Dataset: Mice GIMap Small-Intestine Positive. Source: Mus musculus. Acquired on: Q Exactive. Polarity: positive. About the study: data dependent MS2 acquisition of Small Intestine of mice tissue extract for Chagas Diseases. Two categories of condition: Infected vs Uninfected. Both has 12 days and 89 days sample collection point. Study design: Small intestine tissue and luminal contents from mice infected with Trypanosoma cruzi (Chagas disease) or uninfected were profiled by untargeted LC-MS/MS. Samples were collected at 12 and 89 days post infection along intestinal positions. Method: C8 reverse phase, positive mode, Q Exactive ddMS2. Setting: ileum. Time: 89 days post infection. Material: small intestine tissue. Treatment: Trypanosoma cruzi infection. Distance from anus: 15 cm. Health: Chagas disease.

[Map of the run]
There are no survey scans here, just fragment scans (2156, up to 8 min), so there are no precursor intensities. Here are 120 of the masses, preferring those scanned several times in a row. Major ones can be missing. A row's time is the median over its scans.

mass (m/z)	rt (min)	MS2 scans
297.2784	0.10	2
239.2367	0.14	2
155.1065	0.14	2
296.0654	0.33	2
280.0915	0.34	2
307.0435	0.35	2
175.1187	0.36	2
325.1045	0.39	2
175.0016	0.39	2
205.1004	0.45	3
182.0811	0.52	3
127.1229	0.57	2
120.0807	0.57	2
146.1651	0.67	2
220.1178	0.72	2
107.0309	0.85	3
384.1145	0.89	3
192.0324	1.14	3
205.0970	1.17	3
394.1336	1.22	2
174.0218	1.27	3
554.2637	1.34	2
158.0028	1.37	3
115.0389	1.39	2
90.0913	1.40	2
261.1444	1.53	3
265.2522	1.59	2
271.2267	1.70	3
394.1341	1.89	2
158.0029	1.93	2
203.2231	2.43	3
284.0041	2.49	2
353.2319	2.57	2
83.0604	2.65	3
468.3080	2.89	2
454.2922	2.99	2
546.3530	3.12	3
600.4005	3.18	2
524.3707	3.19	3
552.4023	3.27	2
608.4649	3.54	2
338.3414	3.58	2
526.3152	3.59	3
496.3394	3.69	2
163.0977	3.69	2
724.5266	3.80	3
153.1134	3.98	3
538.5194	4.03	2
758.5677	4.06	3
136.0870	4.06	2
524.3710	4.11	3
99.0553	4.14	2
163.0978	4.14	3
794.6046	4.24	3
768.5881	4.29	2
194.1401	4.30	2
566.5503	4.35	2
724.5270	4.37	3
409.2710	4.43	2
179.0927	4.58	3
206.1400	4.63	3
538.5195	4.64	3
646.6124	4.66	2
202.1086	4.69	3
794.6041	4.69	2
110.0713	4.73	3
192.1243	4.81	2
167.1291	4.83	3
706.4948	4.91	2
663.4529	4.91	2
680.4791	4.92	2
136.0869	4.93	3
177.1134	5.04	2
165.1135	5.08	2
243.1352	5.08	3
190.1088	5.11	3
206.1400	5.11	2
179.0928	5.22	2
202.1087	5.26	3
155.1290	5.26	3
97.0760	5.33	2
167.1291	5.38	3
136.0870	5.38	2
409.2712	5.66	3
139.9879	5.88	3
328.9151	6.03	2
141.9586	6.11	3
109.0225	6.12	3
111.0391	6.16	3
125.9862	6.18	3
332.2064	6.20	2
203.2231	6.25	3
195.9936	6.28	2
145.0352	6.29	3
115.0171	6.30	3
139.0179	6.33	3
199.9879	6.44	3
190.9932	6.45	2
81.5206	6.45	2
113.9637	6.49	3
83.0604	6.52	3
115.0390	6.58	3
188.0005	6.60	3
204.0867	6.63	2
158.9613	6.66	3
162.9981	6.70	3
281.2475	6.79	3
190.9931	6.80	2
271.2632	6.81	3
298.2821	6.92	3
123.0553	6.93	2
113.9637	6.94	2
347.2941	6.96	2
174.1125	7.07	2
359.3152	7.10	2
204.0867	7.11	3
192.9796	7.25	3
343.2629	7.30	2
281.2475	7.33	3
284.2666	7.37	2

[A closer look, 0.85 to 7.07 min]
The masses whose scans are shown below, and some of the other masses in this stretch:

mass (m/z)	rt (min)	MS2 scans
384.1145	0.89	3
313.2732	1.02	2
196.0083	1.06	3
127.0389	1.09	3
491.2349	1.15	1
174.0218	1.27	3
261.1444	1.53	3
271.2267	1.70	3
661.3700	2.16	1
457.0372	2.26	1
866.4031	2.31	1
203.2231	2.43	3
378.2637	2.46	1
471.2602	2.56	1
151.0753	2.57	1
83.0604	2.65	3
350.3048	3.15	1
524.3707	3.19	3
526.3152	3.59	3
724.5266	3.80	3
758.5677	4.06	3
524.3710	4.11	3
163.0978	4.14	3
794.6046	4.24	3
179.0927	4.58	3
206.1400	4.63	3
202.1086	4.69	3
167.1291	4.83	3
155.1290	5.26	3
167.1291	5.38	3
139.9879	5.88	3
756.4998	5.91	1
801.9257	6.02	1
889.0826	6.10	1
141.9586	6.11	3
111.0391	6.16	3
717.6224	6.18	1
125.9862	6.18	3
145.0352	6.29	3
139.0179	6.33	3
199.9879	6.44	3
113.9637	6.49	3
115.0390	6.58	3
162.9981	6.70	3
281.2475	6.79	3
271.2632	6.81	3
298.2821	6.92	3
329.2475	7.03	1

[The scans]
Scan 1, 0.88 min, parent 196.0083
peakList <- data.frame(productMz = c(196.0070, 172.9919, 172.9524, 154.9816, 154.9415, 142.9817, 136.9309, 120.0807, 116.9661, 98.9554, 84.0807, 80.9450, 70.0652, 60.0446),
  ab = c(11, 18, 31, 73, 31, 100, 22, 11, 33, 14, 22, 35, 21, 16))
Likely inorganic or metal-containing ion.

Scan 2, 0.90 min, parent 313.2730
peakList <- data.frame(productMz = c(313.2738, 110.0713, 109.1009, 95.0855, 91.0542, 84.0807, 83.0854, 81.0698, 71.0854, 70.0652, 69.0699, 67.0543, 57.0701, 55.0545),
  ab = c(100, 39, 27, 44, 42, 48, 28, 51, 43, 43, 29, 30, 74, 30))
Fragments with one fitting formula: 110.0713 C5H8N3+, 109.1009 C8H13+, 95.0855 C7H11+, 91.0542 C7H7+, 84.0807 C5H10N+, 83.0854 C6H11+, 81.0698 C6H9+, 71.0854 C5H11+, 70.0652 C4H8N+, 69.0699 C5H9+, 67.0543 C5H7+, 57.0701 C4H9+, 55.0545 C4H7+. Often a marker: 110.0713 (histidine immonium), 91.0542 (benzyl or tropylium), 84.0807 (lysine or pipecolate immonium); isomers are possible. No formula scored well. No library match.

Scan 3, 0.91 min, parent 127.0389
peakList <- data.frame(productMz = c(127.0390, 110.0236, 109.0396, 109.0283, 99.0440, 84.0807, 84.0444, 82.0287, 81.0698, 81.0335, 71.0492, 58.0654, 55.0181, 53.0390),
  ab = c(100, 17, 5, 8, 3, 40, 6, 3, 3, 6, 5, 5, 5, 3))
Mass differences fit H2O to 109.0283, CH2O2 to 81.0335. Fragments with one fitting formula: 109.0283 C6H5O2+, 99.0440 C5H7O2+, 82.0287 C4H4NO+, 81.0335 C5H5O+, 71.0492 C4H7O+, 55.0181 C3H3O+, 53.0390 C4H5+. No formula scored well. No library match.

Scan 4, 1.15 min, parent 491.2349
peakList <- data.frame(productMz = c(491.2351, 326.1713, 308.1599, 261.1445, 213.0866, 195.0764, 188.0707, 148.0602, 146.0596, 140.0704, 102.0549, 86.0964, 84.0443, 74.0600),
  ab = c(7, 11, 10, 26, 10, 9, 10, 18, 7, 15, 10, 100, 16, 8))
Likely formula C20H34N4O10 ([M+H]+, ion C20H35N4O10+).
Assigned peaks: 74.0600 C3H8NO+; 84.0443 C4H6NO+; 86.0964 C5H12N+; 102.0549 C4H8NO2+; 140.0704 C7H10NO2+; 146.0596 C9H8NO+; 148.0602 C5H10NO4+; 188.0707 C11H10NO2+; 195.0764 C9H11N2O3+; 213.0866 C9H13N2O4+; 261.1445 C11H21N2O5+; 308.1599 C15H22N3O4+ loss of C5H13NO6; 326.1713 C15H24N3O5+ loss of C5H11NO5; 491.2351 C20H35N4O10+ precursor

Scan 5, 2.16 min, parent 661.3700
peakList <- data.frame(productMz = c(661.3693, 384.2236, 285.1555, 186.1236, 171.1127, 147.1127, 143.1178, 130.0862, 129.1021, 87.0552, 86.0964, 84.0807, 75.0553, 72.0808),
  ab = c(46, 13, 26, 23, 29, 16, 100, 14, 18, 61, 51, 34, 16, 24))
Likely formula C28H52N8O8S ([M+H]+, ion C28H53N8O8S+). Likely class: Carboxylic acids and derivatives.
Assigned peaks: 72.0808 C4H10N+; 75.0553 C2H7N2O+; 84.0807 C5H10N+; 86.0964 C5H12N+; 87.0552 C3H7N2O+; 129.1021 C6H13N2O+; 130.0862 C6H12NO2+; 143.1178 C7H15N2O+; 147.1127 C6H15N2O2+; 171.1127 C8H15N2O2+; 186.1236 C8H16N3O2+; 285.1555 C12H21N4O4+; 384.2236 C17H30N5O5+; 661.3693 C28H53N8O8S+ precursor

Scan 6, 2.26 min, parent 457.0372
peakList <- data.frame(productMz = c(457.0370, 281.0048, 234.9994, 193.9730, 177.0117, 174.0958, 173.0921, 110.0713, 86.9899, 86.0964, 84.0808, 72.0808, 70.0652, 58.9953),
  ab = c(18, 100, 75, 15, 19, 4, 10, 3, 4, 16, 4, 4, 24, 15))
Likely formula C17H16N2O9S2 ([M+H]+, ion C17H17N2O9S2+). Likely class: Carboxylic acids and derivatives.
Assigned peaks: 58.9953 C2H3S+; 70.0652 C4H8N+; 72.0808 C4H10N+; 84.0808 C5H10N+; 86.9899 C3H3OS+; 177.0117 C8H5N2OS+; 281.0048 C11H9N2O3S2+ loss of C6H8O6; 457.0370 C17H17N2O9S2+ precursor

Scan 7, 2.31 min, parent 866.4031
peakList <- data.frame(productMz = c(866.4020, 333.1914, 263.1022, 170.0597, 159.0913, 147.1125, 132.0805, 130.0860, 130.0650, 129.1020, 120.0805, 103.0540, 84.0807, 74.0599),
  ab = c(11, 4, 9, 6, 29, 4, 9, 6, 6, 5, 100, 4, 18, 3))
Likely formula C41H55N9O12 ([M+H]+, ion C41H56N9O12+). Likely class: Polypeptides.
Structure candidates for C41H55N9O12 [M+H]+, most likely first: CC(=O)NC(C)C(=O)NC(Cc1ccccc1)C(=O)NC(CC(=O)O)C(=O)NCC(=O)NC(C(=O)NC(Cc1c[nH]c2ccccc12)C(=O)NC(CCCCN)C(=O)O)C(C)O (in silico), p=0.12; not listed, p=0.88
Assigned peaks: 84.0807 C5H10N+; 103.0540 C8H7+; 120.0805 C8H10N+; 129.1020 C6H13N2O+; 130.0650 C9H8N+; 130.0860 C6H12NO2+; 132.0805 C9H10N+; 147.1125 C6H15N2O2+; 159.0913 C10H11N2+; 170.0597 C11H8NO+; 263.1022 C13H15N2O4+; 866.4020 C41H56N9O12+ precursor

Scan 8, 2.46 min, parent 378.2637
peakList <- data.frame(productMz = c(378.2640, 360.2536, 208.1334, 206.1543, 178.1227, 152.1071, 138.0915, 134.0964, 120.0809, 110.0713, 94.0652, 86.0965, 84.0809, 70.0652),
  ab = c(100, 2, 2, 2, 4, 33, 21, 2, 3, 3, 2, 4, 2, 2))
The ion is best explained as C22H36NO4+.
Assigned peaks: 70.0652 C4H8N+; 84.0809 C5H10N+; 86.0965 C5H12N+; 94.0652 C6H8N+; 120.0809 C8H10N+; 134.0964 C9H12N+; 138.0915 C8H12NO+; 152.1071 C9H14NO+; 178.1227 C11H16NO+; 206.1543 C13H20NO+ loss of C9H16O3; 208.1334 C12H18NO2+ loss of C10H18O2; 360.2536 C22H34NO3+ loss of H2O; 378.2640 C22H36NO4+ precursor

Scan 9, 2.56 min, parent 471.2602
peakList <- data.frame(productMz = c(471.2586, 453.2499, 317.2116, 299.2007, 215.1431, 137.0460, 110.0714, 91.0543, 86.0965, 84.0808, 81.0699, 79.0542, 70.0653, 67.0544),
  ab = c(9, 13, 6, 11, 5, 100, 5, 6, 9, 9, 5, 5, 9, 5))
Mass differences fit H2O to 453.2499. Tentative formulas, best first: C25H35N4O5+ 0.74. If right, neutral C25H34N4O5, [M+H]+. Assuming C25H35N4O5+: fragment formulas: 453.2499 C25H33N4O4+, 317.2116 C20H29O3+, 299.2007 C20H27O2+, 215.1431 C15H19O+, 137.0460 C5H5N4O+, 110.0714 C5H8N3+, 91.0543 C7H7+, 86.0965 C5H12N+, 84.0808 C5H10N+, 81.0699 C6H9+, 79.0542 C6H7+, 70.0653 C4H8N+, 67.0544 C5H7+. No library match.

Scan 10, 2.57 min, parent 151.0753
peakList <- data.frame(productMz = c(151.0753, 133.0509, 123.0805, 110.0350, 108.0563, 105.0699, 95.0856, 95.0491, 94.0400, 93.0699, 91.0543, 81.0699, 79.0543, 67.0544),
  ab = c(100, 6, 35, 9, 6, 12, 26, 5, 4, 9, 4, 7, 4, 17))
Ion formula C9H11O2+; adduct and structure open.
Assigned peaks: 67.0544 C5H7+ loss of C4H4O2; 79.0543 C6H7+ loss of C3H4O2; 81.0699 C6H9+ loss of C3H2O2; 91.0543 C7H7+ loss of C2H4O2; 93.0699 C7H9+ loss of C2H2O2; 95.0491 C6H7O+ loss of C3H4O; 95.0856 C7H11+ loss of C2O2; 105.0699 C8H9+ loss of CH2O2; 108.0563 C7H8O+•; 123.0805 C8H11O+ loss of CO; 151.0753 C9H11O2+ precursor

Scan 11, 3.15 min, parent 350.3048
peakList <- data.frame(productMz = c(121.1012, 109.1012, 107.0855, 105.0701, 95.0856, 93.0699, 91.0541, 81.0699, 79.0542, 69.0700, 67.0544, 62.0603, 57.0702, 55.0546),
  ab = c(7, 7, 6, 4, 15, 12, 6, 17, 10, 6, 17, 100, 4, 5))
A weak lead: NAE 20:3, C22H39NO2, [M+H]+.
Assigned peaks: 55.0546 C4H7+; 57.0702 C4H9+; 62.0603 C2H8NO+; 67.0544 C5H7+; 69.0700 C5H9+; 79.0542 C6H7+; 81.0699 C6H9+; 91.0541 C7H7+; 93.0699 C7H9+; 95.0856 C7H11+; 107.0855 C8H11+; 109.1012 C8H13+; 121.1012 C9H13+

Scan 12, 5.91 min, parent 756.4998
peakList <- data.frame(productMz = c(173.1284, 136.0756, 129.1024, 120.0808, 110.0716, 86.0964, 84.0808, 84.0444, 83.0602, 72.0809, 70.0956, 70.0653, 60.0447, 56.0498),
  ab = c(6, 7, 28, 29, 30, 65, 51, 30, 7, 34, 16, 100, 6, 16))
Tentative formulas, best first: C39H70N3O11+ 0.62. Assuming C39H70N3O11+: fragment formulas: 173.1284 C8H17N2O2+, 136.0756 C8H10NO+, 129.1024 C6H13N2O+, 120.0808 C8H10N+, 110.0716 C5H8N3+, 86.0964 C5H12N+, 84.0808 C5H10N+, 84.0444 C4H6NO+, 83.0602 C4H7N2+, 72.0809 C4H10N+, 70.0653 C4H8N+, 60.0447 C2H6NO+, 56.0498 C3H6N+. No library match.

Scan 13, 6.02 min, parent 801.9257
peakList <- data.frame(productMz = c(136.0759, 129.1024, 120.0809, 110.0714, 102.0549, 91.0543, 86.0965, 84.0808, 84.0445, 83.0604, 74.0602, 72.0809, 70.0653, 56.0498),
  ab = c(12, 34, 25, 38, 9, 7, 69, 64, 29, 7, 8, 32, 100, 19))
Fragments with one fitting formula: 136.0759 C8H10NO+, 129.1024 C6H13N2O+, 120.0809 C8H10N+, 110.0714 C5H8N3+, 102.0549 C4H8NO2+, 91.0543 C7H7+, 86.0965 C5H12N+, 84.0808 C5H10N+, 84.0445 C4H6NO+, 83.0604 C4H7N2+, 74.0602 C3H8NO+, 72.0809 C4H10N+, 70.0653 C4H8N+, 56.0498 C3H6N+. Often a marker: 120.0809 (phenylalanine immonium), 110.0714 (histidine immonium), 86.0965 (leucine or isoleucine immonium); isomers are possible. No formula scored well. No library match.

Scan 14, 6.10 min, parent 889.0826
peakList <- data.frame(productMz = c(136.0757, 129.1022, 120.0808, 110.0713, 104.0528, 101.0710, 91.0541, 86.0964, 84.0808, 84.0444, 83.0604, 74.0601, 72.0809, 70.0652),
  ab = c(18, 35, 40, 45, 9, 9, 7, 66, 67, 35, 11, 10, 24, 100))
Fragments with one fitting formula: 136.0757 C8H10NO+, 129.1022 C6H13N2O+, 120.0808 C8H10N+, 110.0713 C5H8N3+, 101.0710 C4H9N2O+, 91.0541 C7H7+, 86.0964 C5H12N+, 84.0808 C5H10N+, 84.0444 C4H6NO+, 83.0604 C4H7N2+, 74.0601 C3H8NO+, 72.0809 C4H10N+, 70.0652 C4H8N+. Often a marker: 136.0757 (tyrosine immonium), 120.0808 (phenylalanine immonium), 110.0713 (histidine immonium); isomers are possible. No formula scored well. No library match.

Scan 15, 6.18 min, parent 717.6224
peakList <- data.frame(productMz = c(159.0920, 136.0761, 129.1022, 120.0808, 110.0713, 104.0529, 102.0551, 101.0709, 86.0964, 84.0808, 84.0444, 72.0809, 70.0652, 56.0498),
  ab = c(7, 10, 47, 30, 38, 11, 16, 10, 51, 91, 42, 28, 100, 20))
Fragments with one fitting formula: 159.0920 C10H11N2+, 136.0761 C8H10NO+, 129.1022 C6H13N2O+, 120.0808 C8H10N+, 110.0713 C5H8N3+, 102.0551 C4H8NO2+, 101.0709 C4H9N2O+, 86.0964 C5H12N+, 84.0808 C5H10N+, 84.0444 C4H6NO+, 72.0809 C4H10N+, 70.0652 C4H8N+, 56.0498 C3H6N+. Often a marker: 120.0808 (phenylalanine immonium), 110.0713 (histidine immonium), 86.0964 (leucine or isoleucine immonium); isomers are possible. No formula scored well. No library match.

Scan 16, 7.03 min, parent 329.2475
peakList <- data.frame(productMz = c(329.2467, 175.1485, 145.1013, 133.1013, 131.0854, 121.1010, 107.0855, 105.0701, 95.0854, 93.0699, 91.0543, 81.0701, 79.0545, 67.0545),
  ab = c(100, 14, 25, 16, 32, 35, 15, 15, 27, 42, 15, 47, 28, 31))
Likely the lipid FA 22:5;O (C22H34O3, [M+H-H2O]+).
Assigned peaks: 67.0545 C5H7+; 79.0545 C6H7+; 81.0701 C6H9+; 91.0543 C7H7+; 93.0699 C7H9+; 95.0854 C7H11+; 105.0701 C8H9+; 107.0855 C8H11+; 121.1010 C9H13+; 131.0854 C10H11+ loss of C12H22O2; 133.1013 C10H13+ loss of C12H20O2; 145.1013 C11H13+ loss of C11H20O2; 175.1485 C13H19+ loss of C9H14O2; 329.2467 C22H33O2+ precursor

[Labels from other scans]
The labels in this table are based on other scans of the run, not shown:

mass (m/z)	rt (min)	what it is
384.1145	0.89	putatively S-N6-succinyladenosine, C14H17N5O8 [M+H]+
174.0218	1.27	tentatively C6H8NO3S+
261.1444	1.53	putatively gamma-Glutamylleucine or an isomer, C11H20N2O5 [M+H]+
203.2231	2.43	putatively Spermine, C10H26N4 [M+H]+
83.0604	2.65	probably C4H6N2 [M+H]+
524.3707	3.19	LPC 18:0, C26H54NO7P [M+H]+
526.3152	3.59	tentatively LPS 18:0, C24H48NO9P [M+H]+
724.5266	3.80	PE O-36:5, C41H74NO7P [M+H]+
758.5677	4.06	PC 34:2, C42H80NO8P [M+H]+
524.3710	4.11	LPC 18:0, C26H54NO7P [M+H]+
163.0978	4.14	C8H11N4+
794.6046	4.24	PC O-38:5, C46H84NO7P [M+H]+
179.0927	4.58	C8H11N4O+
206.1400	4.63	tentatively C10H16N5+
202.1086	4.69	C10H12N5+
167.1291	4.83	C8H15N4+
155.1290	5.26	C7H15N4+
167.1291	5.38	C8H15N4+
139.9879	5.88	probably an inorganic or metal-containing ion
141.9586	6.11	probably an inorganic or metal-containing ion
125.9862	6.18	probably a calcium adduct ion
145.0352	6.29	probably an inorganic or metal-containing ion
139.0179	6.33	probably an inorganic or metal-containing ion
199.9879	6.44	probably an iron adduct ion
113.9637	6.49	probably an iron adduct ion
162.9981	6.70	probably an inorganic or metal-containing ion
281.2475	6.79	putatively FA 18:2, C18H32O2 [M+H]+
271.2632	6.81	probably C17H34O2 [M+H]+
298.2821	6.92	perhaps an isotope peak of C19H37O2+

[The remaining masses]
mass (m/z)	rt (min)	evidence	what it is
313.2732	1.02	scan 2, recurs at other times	not assigned (perhaps background, or a peak's tail)
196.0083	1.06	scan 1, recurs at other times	probably an inorganic or metal-containing ion (perhaps background, or a peak's tail)
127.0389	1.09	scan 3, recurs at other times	not assigned (perhaps background, or a peak's tail)
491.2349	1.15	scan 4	probably C20H34N4O10 [M+H]+
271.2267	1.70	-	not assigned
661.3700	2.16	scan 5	probably C28H52N8O8S [M+H]+
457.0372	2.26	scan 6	probably C17H16N2O9S2 [M+H]+
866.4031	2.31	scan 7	probably C41H55N9O12 [M+H]+
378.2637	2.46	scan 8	C22H36NO4+
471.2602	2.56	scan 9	not assigned
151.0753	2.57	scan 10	C9H11O2+
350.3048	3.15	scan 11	tentatively NAE 20:3, C22H39NO2 [M+H]+
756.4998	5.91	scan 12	not assigned
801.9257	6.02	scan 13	not assigned
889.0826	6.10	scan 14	not assigned
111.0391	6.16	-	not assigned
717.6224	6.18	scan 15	not assigned
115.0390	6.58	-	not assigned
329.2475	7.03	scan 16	likely FA 22:5;O, C22H34O3 [M+H-H2O]+